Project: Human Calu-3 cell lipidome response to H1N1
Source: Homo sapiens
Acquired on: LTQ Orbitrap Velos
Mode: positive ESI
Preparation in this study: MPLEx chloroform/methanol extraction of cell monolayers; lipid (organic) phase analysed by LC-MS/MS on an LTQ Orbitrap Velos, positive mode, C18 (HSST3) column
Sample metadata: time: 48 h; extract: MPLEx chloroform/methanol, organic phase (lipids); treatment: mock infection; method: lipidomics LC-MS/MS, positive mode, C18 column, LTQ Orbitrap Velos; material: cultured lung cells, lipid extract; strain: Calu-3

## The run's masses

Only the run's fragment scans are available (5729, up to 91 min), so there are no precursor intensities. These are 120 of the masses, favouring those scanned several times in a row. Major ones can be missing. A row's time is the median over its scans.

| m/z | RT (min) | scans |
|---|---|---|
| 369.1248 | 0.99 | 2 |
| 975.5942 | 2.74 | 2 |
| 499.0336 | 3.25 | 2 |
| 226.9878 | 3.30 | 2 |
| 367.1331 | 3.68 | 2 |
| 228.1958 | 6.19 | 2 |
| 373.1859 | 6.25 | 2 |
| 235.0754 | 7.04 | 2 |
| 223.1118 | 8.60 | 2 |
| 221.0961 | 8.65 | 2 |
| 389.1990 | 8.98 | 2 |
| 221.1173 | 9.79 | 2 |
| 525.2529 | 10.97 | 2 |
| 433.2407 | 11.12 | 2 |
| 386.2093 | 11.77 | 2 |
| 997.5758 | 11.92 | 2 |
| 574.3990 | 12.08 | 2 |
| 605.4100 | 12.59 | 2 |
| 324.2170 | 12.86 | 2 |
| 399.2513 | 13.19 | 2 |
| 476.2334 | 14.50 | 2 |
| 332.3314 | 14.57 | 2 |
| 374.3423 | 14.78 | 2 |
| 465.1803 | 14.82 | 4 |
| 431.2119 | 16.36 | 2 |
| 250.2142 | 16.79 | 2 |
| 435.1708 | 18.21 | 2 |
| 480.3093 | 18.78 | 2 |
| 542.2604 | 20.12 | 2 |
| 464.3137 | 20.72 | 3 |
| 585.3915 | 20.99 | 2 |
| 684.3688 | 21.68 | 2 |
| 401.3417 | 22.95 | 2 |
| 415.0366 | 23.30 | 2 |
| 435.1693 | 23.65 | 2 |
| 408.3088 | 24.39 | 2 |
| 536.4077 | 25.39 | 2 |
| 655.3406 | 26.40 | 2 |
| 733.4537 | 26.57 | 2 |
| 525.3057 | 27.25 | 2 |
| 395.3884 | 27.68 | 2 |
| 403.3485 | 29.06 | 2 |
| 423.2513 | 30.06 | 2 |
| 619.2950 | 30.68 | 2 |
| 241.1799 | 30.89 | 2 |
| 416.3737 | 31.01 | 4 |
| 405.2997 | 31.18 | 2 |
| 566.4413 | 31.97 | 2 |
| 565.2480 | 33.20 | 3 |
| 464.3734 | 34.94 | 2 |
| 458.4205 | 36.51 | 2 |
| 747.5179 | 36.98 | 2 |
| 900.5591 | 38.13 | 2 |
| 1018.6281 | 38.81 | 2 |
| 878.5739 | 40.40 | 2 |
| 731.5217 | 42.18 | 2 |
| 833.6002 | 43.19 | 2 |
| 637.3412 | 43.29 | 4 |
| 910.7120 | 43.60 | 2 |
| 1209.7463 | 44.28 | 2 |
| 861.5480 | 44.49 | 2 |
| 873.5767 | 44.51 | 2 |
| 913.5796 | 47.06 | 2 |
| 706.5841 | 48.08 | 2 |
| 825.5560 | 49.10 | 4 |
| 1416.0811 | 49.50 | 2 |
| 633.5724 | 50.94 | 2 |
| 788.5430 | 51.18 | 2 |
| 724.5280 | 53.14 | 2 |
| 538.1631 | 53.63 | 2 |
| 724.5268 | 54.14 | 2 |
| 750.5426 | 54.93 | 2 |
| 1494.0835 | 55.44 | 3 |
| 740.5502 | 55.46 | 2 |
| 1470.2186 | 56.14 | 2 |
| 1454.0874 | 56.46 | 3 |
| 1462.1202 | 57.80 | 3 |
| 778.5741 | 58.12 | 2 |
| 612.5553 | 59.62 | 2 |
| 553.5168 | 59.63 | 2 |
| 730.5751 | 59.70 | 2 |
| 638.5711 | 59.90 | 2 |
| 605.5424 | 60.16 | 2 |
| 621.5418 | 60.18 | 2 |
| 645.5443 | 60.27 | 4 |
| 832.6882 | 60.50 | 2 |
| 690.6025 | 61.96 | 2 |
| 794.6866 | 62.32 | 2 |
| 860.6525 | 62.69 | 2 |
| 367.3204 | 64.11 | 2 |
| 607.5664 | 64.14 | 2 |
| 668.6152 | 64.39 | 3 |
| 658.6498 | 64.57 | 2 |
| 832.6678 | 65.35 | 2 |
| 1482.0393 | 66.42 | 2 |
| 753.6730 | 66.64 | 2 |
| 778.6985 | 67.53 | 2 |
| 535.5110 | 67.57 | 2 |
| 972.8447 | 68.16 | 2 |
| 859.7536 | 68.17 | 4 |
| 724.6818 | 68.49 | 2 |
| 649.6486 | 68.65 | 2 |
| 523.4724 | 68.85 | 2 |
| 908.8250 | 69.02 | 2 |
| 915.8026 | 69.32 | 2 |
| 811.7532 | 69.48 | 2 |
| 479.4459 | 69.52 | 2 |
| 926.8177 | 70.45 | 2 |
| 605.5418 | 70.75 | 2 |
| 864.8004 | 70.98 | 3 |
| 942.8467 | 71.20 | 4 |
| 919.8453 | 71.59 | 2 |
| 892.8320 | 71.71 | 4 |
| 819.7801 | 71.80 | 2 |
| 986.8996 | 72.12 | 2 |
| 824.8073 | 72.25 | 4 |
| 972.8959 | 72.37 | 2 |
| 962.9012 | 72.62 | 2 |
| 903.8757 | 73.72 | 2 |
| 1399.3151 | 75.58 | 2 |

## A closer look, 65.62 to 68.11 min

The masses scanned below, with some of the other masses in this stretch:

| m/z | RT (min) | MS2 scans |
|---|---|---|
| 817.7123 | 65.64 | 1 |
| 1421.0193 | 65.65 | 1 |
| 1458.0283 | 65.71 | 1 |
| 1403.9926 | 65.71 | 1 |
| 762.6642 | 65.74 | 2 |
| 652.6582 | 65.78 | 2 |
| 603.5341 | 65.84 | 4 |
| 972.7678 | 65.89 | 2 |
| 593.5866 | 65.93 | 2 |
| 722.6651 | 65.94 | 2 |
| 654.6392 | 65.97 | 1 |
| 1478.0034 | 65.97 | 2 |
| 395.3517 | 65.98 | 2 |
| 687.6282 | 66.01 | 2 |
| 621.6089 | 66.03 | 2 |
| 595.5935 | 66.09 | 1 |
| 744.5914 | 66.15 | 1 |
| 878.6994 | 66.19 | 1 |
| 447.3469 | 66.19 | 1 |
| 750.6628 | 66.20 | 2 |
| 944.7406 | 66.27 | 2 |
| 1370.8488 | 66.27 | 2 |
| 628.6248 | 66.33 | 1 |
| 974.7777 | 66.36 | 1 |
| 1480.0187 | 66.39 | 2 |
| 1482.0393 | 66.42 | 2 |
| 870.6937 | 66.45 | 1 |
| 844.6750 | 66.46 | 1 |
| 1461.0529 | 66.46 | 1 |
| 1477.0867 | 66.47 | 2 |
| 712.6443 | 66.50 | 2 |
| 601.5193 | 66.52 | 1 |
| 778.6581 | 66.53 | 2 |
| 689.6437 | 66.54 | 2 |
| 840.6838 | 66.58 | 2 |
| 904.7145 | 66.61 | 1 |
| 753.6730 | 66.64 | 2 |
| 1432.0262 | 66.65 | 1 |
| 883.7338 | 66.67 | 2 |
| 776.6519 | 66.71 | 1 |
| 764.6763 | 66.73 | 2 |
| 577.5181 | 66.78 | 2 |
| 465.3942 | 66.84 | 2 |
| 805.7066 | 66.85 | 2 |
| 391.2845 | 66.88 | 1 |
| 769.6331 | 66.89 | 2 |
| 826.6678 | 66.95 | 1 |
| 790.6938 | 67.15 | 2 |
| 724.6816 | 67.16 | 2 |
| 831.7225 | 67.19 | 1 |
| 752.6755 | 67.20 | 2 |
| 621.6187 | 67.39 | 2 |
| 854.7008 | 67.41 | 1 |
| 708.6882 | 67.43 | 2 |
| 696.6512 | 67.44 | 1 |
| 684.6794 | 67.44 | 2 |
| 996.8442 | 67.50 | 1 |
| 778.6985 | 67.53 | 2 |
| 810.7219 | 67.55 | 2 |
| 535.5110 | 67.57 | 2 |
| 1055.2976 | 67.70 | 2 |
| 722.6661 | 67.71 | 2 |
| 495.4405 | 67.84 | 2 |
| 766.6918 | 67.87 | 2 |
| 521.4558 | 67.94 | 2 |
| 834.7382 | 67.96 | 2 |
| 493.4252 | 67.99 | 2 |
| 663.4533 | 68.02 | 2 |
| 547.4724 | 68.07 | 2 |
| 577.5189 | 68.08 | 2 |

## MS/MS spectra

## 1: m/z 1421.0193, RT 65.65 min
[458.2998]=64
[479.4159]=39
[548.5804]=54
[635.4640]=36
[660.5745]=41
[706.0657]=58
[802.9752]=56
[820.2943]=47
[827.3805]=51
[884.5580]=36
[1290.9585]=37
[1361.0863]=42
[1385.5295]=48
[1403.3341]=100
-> Tentative composition C77H148NO17P2+. This scan alone may not settle the call. Some main peaks are unassigned, so the spectrum may be mixed.

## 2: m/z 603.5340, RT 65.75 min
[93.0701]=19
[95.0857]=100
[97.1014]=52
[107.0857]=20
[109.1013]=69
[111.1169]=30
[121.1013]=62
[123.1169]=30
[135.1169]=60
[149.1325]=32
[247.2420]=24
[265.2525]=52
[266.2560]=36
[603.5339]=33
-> Ion C39H71O4+, likely [M+H-H2O]+ of C39H72O5; structure open. Estimated probability 0.94.
Fragment ions:
  603.5339: precursor
  265.2525: C18H33O+
  247.2420: C18H31+
  149.1325: C11H17+
  135.1169: C10H15+
  123.1169: C9H15+
  121.1013: C9H13+
  111.1169: C8H15+
  109.1013: C8H13+
  107.0857: C8H11+
  97.1014: C7H13+
  95.0857: C7H11+
  93.0701: C7H9+

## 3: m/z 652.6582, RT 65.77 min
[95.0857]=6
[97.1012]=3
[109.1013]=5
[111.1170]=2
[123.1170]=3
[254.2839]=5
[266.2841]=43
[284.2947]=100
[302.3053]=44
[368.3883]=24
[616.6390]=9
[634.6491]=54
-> Cer 42:0;O2, C42H85NO3, [M+H]+ (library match). Class: ceramide.
Fragment ions:
  634.6491: C42H84NO2+ (H2O lost)
  616.6390: C42H82NO+ (2 H2O lost)
  368.3883: C24H50NO+
  302.3053: C18H40NO2+
  284.2947: C18H38NO+
  266.2841: C18H36N+
  254.2839: C17H36N+
  123.1170: C9H15+
  111.1170: C8H15+
  109.1013: C8H13+
  97.1012: C7H13+
  95.0857: C7H11+

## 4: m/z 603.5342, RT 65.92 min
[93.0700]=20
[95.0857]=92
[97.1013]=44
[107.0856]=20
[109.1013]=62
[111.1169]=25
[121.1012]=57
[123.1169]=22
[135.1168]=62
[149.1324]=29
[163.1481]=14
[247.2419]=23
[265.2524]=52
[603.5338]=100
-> Ion formula C39H71O4+; adduct and structure open. Estimated probability 1.00.
Fragment ions:
  603.5338: precursor
  265.2524: C18H33O+
  247.2419: C18H31+
  163.1481: C12H19+
  149.1324: C11H17+
  135.1168: C10H15+
  123.1169: C9H15+
  121.1012: C9H13+
  111.1169: C8H15+
  109.1013: C8H13+
  107.0856: C8H11+
  97.1013: C7H13+
  95.0857: C7H11+
  93.0700: C7H9+

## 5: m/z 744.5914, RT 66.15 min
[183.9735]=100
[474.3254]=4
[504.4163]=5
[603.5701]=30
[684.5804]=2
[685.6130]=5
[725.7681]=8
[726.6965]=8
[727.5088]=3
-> Tentative composition C42H83NO7P+. Some main peaks are unassigned, so the spectrum may be mixed.

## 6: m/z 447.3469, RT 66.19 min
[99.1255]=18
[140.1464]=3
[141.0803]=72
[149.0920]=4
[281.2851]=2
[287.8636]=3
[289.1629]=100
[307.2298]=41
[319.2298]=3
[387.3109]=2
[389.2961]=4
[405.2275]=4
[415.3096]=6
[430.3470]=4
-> Tentative composition C28H47O4+. This scan alone may not settle the call. Some main peaks are unassigned, so the spectrum may be mixed.

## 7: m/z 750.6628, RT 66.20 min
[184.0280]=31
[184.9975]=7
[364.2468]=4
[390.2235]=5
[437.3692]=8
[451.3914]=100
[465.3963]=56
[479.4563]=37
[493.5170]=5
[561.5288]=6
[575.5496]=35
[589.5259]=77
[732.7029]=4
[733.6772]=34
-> Tentative composition C46H88NO6+. This scan alone may not settle the call.

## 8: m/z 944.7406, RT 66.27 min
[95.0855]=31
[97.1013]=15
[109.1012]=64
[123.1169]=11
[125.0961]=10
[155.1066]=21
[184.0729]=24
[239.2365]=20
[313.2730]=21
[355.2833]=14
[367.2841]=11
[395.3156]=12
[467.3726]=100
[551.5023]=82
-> Fragments with one fitting formula: 155.1066 C9H15O2+, 125.0961 C8H13O+, 123.1169 C9H15+, 109.1012 C8H13+, 97.1013 C7H13+, 95.0855 C7H11+. No formula scored well. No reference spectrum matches.

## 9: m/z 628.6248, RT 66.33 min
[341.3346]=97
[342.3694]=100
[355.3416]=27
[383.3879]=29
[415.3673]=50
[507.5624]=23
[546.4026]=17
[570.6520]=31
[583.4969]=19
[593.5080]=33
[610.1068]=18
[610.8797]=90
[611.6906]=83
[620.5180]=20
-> Tentative composition C39H82NO4+. This scan alone may not settle the call.

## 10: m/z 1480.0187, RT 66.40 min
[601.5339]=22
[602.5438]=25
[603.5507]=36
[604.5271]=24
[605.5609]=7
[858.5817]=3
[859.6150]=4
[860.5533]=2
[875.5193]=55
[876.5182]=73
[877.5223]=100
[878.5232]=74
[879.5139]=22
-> Tentative composition C81H148NaO17P2+. The selected precursor is its M+2 isotope peak.

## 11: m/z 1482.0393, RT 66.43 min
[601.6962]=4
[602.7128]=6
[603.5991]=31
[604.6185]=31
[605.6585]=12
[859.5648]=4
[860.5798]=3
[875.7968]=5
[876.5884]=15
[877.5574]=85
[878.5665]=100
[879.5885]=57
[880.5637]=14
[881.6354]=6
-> Tentative composition C83H151O17P2+. This ion alone may not settle the call. Some main peaks are unassigned, so the spectrum may be mixed.

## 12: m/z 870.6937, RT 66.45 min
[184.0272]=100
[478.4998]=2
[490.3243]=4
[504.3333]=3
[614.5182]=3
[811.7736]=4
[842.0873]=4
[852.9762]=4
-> Tentative composition C50H97NO8P+.

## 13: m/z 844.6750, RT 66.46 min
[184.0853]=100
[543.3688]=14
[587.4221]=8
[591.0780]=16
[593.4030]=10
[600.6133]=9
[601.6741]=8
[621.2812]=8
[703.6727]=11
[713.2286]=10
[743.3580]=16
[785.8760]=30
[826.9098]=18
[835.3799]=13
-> A weak lead: PC 40:1, C48H94NO8P, [M+H]+. This scan alone may not settle the call. Estimated probability 0.63.
Fragment ions:
  703.6727: C43H92O4P+
  543.3688: C29H54NO6P+•

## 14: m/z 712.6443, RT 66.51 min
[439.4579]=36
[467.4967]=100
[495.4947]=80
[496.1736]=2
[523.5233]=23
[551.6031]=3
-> Ion formula C43H86NO6+; adduct and structure open. This scan alone may not settle the call. Some main peaks are unassigned, so the spectrum may be mixed.

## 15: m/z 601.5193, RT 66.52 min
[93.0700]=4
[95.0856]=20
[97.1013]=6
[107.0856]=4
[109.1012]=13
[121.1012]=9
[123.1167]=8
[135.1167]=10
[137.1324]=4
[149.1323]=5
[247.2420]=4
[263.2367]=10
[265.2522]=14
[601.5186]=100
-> Ion C39H69O4+, likely [M+H-H2O]+ of C39H70O5; structure open. Estimated probability 0.84.
Fragment ions:
  601.5186: precursor
  265.2522: C18H33O+
  263.2367: C18H31O+
  247.2420: C18H31+
  149.1323: C11H17+
  137.1324: C10H17+
  135.1167: C10H15+
  123.1167: C9H15+
  121.1012: C9H13+
  109.1012: C8H13+
  107.0856: C8H11+
  97.1013: C7H13+
  95.0856: C7H11+
  93.0700: C7H9+

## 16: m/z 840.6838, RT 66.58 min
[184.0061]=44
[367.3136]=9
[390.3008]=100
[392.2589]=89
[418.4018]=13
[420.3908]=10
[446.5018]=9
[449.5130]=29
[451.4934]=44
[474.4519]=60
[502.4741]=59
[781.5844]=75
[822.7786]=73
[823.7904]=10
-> A weak lead: PE 44:1, C49H96NO8P, [M+H-H2O]+. Estimated probability 0.57.
Fragment ions:
  474.4519: C28H60NO4+
  392.2589: C26H34NO2+
  390.3008: C24H40NO3+

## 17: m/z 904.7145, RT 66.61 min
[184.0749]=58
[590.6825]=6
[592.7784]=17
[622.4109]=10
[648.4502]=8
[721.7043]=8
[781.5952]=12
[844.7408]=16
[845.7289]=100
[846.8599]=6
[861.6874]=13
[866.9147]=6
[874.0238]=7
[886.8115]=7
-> Tentative composition C54H99NO7P+.

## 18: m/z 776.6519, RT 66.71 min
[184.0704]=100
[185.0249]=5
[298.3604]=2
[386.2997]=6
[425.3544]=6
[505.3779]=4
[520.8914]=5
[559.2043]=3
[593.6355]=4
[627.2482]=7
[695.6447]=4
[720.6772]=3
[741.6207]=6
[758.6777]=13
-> Ion formula C44H91NO7P+; adduct and structure open.

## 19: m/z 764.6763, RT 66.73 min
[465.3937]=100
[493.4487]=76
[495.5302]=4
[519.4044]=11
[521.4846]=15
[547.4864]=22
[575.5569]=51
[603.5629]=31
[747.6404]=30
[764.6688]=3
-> Tentative composition C47H90NO6+. Estimated probability 0.80. Likely class: Glycerolipids.
Fragment ions:
  764.6688: precursor
  465.3937: C29H53O4+

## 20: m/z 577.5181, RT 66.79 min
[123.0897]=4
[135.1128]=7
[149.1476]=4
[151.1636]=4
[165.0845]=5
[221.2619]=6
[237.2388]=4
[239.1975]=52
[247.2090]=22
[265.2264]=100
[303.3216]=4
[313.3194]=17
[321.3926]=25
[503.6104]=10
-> Ion formula C37H69O4+; adduct and structure open. This scan alone may not settle the call.

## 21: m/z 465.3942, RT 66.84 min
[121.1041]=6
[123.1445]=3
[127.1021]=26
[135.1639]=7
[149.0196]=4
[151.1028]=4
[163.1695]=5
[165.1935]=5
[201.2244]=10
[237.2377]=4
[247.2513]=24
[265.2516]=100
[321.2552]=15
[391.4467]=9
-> Tentative composition C29H53O4+. Estimated probability 0.75.
Fragment ions:
  265.2516: C18H33O+

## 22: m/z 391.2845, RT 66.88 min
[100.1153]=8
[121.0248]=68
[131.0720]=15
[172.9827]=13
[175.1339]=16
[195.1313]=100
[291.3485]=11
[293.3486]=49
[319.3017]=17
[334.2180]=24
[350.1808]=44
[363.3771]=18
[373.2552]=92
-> Tentative composition C24H39O4+. This scan alone may not settle the call.

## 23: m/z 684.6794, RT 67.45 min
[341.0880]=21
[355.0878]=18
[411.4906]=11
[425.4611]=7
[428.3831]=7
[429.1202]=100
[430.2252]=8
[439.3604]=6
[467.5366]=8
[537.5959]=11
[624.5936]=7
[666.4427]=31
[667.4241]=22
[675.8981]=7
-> Likely siloxane background ion. This scan alone may not settle the call. Estimated probability 0.93.

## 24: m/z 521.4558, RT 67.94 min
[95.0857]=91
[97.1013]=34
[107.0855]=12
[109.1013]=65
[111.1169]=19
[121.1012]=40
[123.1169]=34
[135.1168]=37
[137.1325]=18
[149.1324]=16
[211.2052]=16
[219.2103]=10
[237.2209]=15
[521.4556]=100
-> Ion formula C33H61O4+; adduct and structure open. Estimated probability 1.00. Likely class: Glycerolipids.
Fragment ions:
  521.4556: precursor
  237.2209: C16H29O+
  219.2103: C16H27+
  211.2052: C14H27O+
  149.1324: C11H17+
  137.1325: C10H17+
  135.1168: C10H15+
  123.1169: C9H15+
  121.1012: C9H13+
  111.1169: C8H15+
  109.1013: C8H13+
  107.0855: C8H11+
  97.1013: C7H13+
  95.0857: C7H11+

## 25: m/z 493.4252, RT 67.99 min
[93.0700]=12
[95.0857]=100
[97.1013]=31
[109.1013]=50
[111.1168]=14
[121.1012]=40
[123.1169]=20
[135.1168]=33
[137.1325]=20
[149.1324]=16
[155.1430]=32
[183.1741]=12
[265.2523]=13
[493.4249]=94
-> Ion formula C31H57O4+; adduct and structure open. Estimated probability 0.98. Likely class: Glycerolipids.
Fragment ions:
  493.4249: precursor
  265.2523: C18H33O+
  183.1741: C12H23O+
  155.1430: C10H19O+
  149.1324: C11H17+
  137.1325: C10H17+
  135.1168: C10H15+
  123.1169: C9H15+
  121.1012: C9H13+
  111.1168: C8H15+
  109.1013: C8H13+
  97.1013: C7H13+
  95.0857: C7H11+
  93.0700: C7H9+

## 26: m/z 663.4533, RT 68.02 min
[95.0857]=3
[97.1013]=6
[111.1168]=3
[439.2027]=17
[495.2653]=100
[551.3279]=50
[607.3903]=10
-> Neutral formula C42H63O4P ([M+H]+); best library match Tris(2,4-di-tert-butylphenyl)phosphate, SMILES CC(C)(C)c1ccc(OP(=O)(Oc2ccc(C(C)(C)C)cc2C(C)(C)C)Oc2ccc(C(C)(C)C)cc2C(C)(C)C)c(C(C)(C)C)c1.
Fragment ions:
  607.3903: C38H56O4P+ (C4H8 lost)
  551.3279: C34H48O4P+
  495.2653: C30H40O4P+
  439.2027: C26H32O4P+

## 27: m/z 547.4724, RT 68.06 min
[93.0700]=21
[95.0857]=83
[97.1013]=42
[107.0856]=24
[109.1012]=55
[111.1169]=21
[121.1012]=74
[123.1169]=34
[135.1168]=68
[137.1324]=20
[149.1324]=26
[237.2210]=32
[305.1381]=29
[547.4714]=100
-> Ion formula C35H63O4+; adduct and structure open. Estimated probability 0.97. Likely class: Glycerolipids.
Fragment ions:
  547.4714: precursor
  237.2210: C16H29O+
  149.1324: C11H17+
  137.1324: C10H17+
  135.1168: C10H15+
  123.1169: C9H15+
  121.1012: C9H13+
  111.1169: C8H15+
  109.1012: C8H13+
  107.0856: C8H11+
  97.1013: C7H13+
  95.0857: C7H11+
  93.0700: C7H9+

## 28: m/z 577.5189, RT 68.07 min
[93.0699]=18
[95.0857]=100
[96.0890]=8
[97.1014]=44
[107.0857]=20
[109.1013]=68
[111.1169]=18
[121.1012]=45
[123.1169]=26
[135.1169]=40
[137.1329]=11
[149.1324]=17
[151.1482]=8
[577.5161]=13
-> Ion formula C37H69O4+; adduct and structure open. Estimated probability 1.00.
Fragment ions:
  577.5161: precursor
  151.1482: C11H19+
  149.1324: C11H17+
  137.1329: C10H17+
  135.1169: C10H15+
  123.1169: C9H15+
  121.1012: C9H13+
  111.1169: C8H15+
  109.1013: C8H13+
  107.0857: C8H11+
  97.1014: C7H13+
  95.0857: C7H11+
  93.0699: C7H9+

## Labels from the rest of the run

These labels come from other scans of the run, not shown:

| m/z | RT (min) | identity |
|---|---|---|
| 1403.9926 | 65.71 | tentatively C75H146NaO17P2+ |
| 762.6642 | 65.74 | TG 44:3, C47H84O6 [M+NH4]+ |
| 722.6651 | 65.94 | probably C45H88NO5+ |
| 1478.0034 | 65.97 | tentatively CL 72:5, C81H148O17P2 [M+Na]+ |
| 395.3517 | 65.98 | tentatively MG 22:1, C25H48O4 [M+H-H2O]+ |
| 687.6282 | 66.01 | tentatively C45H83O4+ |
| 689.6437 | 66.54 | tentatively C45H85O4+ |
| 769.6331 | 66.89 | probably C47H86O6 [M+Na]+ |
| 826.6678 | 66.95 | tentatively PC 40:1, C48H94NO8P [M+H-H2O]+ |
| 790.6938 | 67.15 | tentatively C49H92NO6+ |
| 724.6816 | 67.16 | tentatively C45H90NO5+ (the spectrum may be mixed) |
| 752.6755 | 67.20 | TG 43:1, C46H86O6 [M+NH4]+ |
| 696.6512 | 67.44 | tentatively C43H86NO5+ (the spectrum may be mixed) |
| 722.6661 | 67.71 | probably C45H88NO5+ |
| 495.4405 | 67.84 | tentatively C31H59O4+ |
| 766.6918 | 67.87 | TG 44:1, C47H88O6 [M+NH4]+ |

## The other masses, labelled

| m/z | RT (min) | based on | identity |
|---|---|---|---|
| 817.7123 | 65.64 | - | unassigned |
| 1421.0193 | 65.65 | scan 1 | tentatively C77H148NO17P2+ (the spectrum may be mixed) |
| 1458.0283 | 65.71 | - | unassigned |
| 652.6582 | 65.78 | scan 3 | putatively Cer 42:0;O2, C42H85NO3 [M+H]+ |
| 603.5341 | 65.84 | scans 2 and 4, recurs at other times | probably C39H72O5 [M+H-H2O]+ (perhaps background, or a peak's tail) |
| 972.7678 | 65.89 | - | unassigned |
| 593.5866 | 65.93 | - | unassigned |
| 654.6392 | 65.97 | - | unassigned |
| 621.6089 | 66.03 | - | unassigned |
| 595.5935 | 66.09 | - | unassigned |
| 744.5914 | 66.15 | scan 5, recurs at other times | tentatively C42H83NO7P+ (the spectrum may be mixed) (perhaps background, or a peak's tail) |
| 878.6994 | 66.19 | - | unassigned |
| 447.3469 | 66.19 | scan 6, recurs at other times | tentatively C28H47O4+ (the spectrum may be mixed) (perhaps background, or a peak's tail) |
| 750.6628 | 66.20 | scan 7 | tentatively C46H88NO6+ |
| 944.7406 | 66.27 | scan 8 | unassigned |
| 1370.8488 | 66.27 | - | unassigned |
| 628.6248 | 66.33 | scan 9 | tentatively C39H82NO4+ |
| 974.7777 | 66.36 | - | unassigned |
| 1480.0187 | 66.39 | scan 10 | perhaps an isotope peak of C81H148NaO17P2+ |
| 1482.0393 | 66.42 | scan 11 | tentatively C83H151O17P2+ (the spectrum may be mixed) |
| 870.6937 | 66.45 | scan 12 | tentatively C50H97NO8P+ |
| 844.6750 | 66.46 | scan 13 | tentatively PC 40:1, C48H94NO8P [M+H]+ |
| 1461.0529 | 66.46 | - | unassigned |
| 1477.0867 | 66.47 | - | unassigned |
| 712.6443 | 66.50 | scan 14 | probably C43H86NO6+ (the spectrum may be mixed) |
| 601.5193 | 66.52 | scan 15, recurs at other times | probably C39H70O5 [M+H-H2O]+ (perhaps background, or a peak's tail) |
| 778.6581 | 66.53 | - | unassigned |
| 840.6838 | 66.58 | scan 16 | tentatively PE 44:1, C49H96NO8P [M+H-H2O]+ |
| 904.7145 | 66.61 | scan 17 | tentatively C54H99NO7P+ |
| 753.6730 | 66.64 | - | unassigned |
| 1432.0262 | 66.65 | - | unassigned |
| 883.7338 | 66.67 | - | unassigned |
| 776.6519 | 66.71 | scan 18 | probably C44H91NO7P+ |
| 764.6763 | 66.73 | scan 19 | tentatively C47H90NO6+ |
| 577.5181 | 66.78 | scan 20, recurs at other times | probably C37H69O4+ (perhaps background, or a peak's tail) |
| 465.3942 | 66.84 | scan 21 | tentatively C29H53O4+ |
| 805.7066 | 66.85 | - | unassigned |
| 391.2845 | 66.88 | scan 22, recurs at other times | tentatively C24H39O4+ (perhaps background, or a peak's tail) |
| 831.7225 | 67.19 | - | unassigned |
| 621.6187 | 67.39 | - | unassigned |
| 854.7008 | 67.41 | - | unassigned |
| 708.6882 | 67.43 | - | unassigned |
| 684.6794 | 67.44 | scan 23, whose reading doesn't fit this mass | unassigned |
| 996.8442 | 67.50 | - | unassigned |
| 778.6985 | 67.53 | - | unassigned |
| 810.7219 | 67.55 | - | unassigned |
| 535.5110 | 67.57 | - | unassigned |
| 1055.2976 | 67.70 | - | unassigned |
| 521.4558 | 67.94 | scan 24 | C33H61O4+ |
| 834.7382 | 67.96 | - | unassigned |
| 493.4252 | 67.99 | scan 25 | C31H57O4+ |
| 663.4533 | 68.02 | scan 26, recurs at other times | putatively Tris(2,4-di-tert-butylphenyl)phosphate, C42H63O4P [M+H]+, usually a lab contaminant (perhaps background, or a peak's tail) |
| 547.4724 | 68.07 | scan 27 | C35H63O4+ |
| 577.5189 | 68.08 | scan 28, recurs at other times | C37H69O4+ (perhaps background, or a peak's tail) |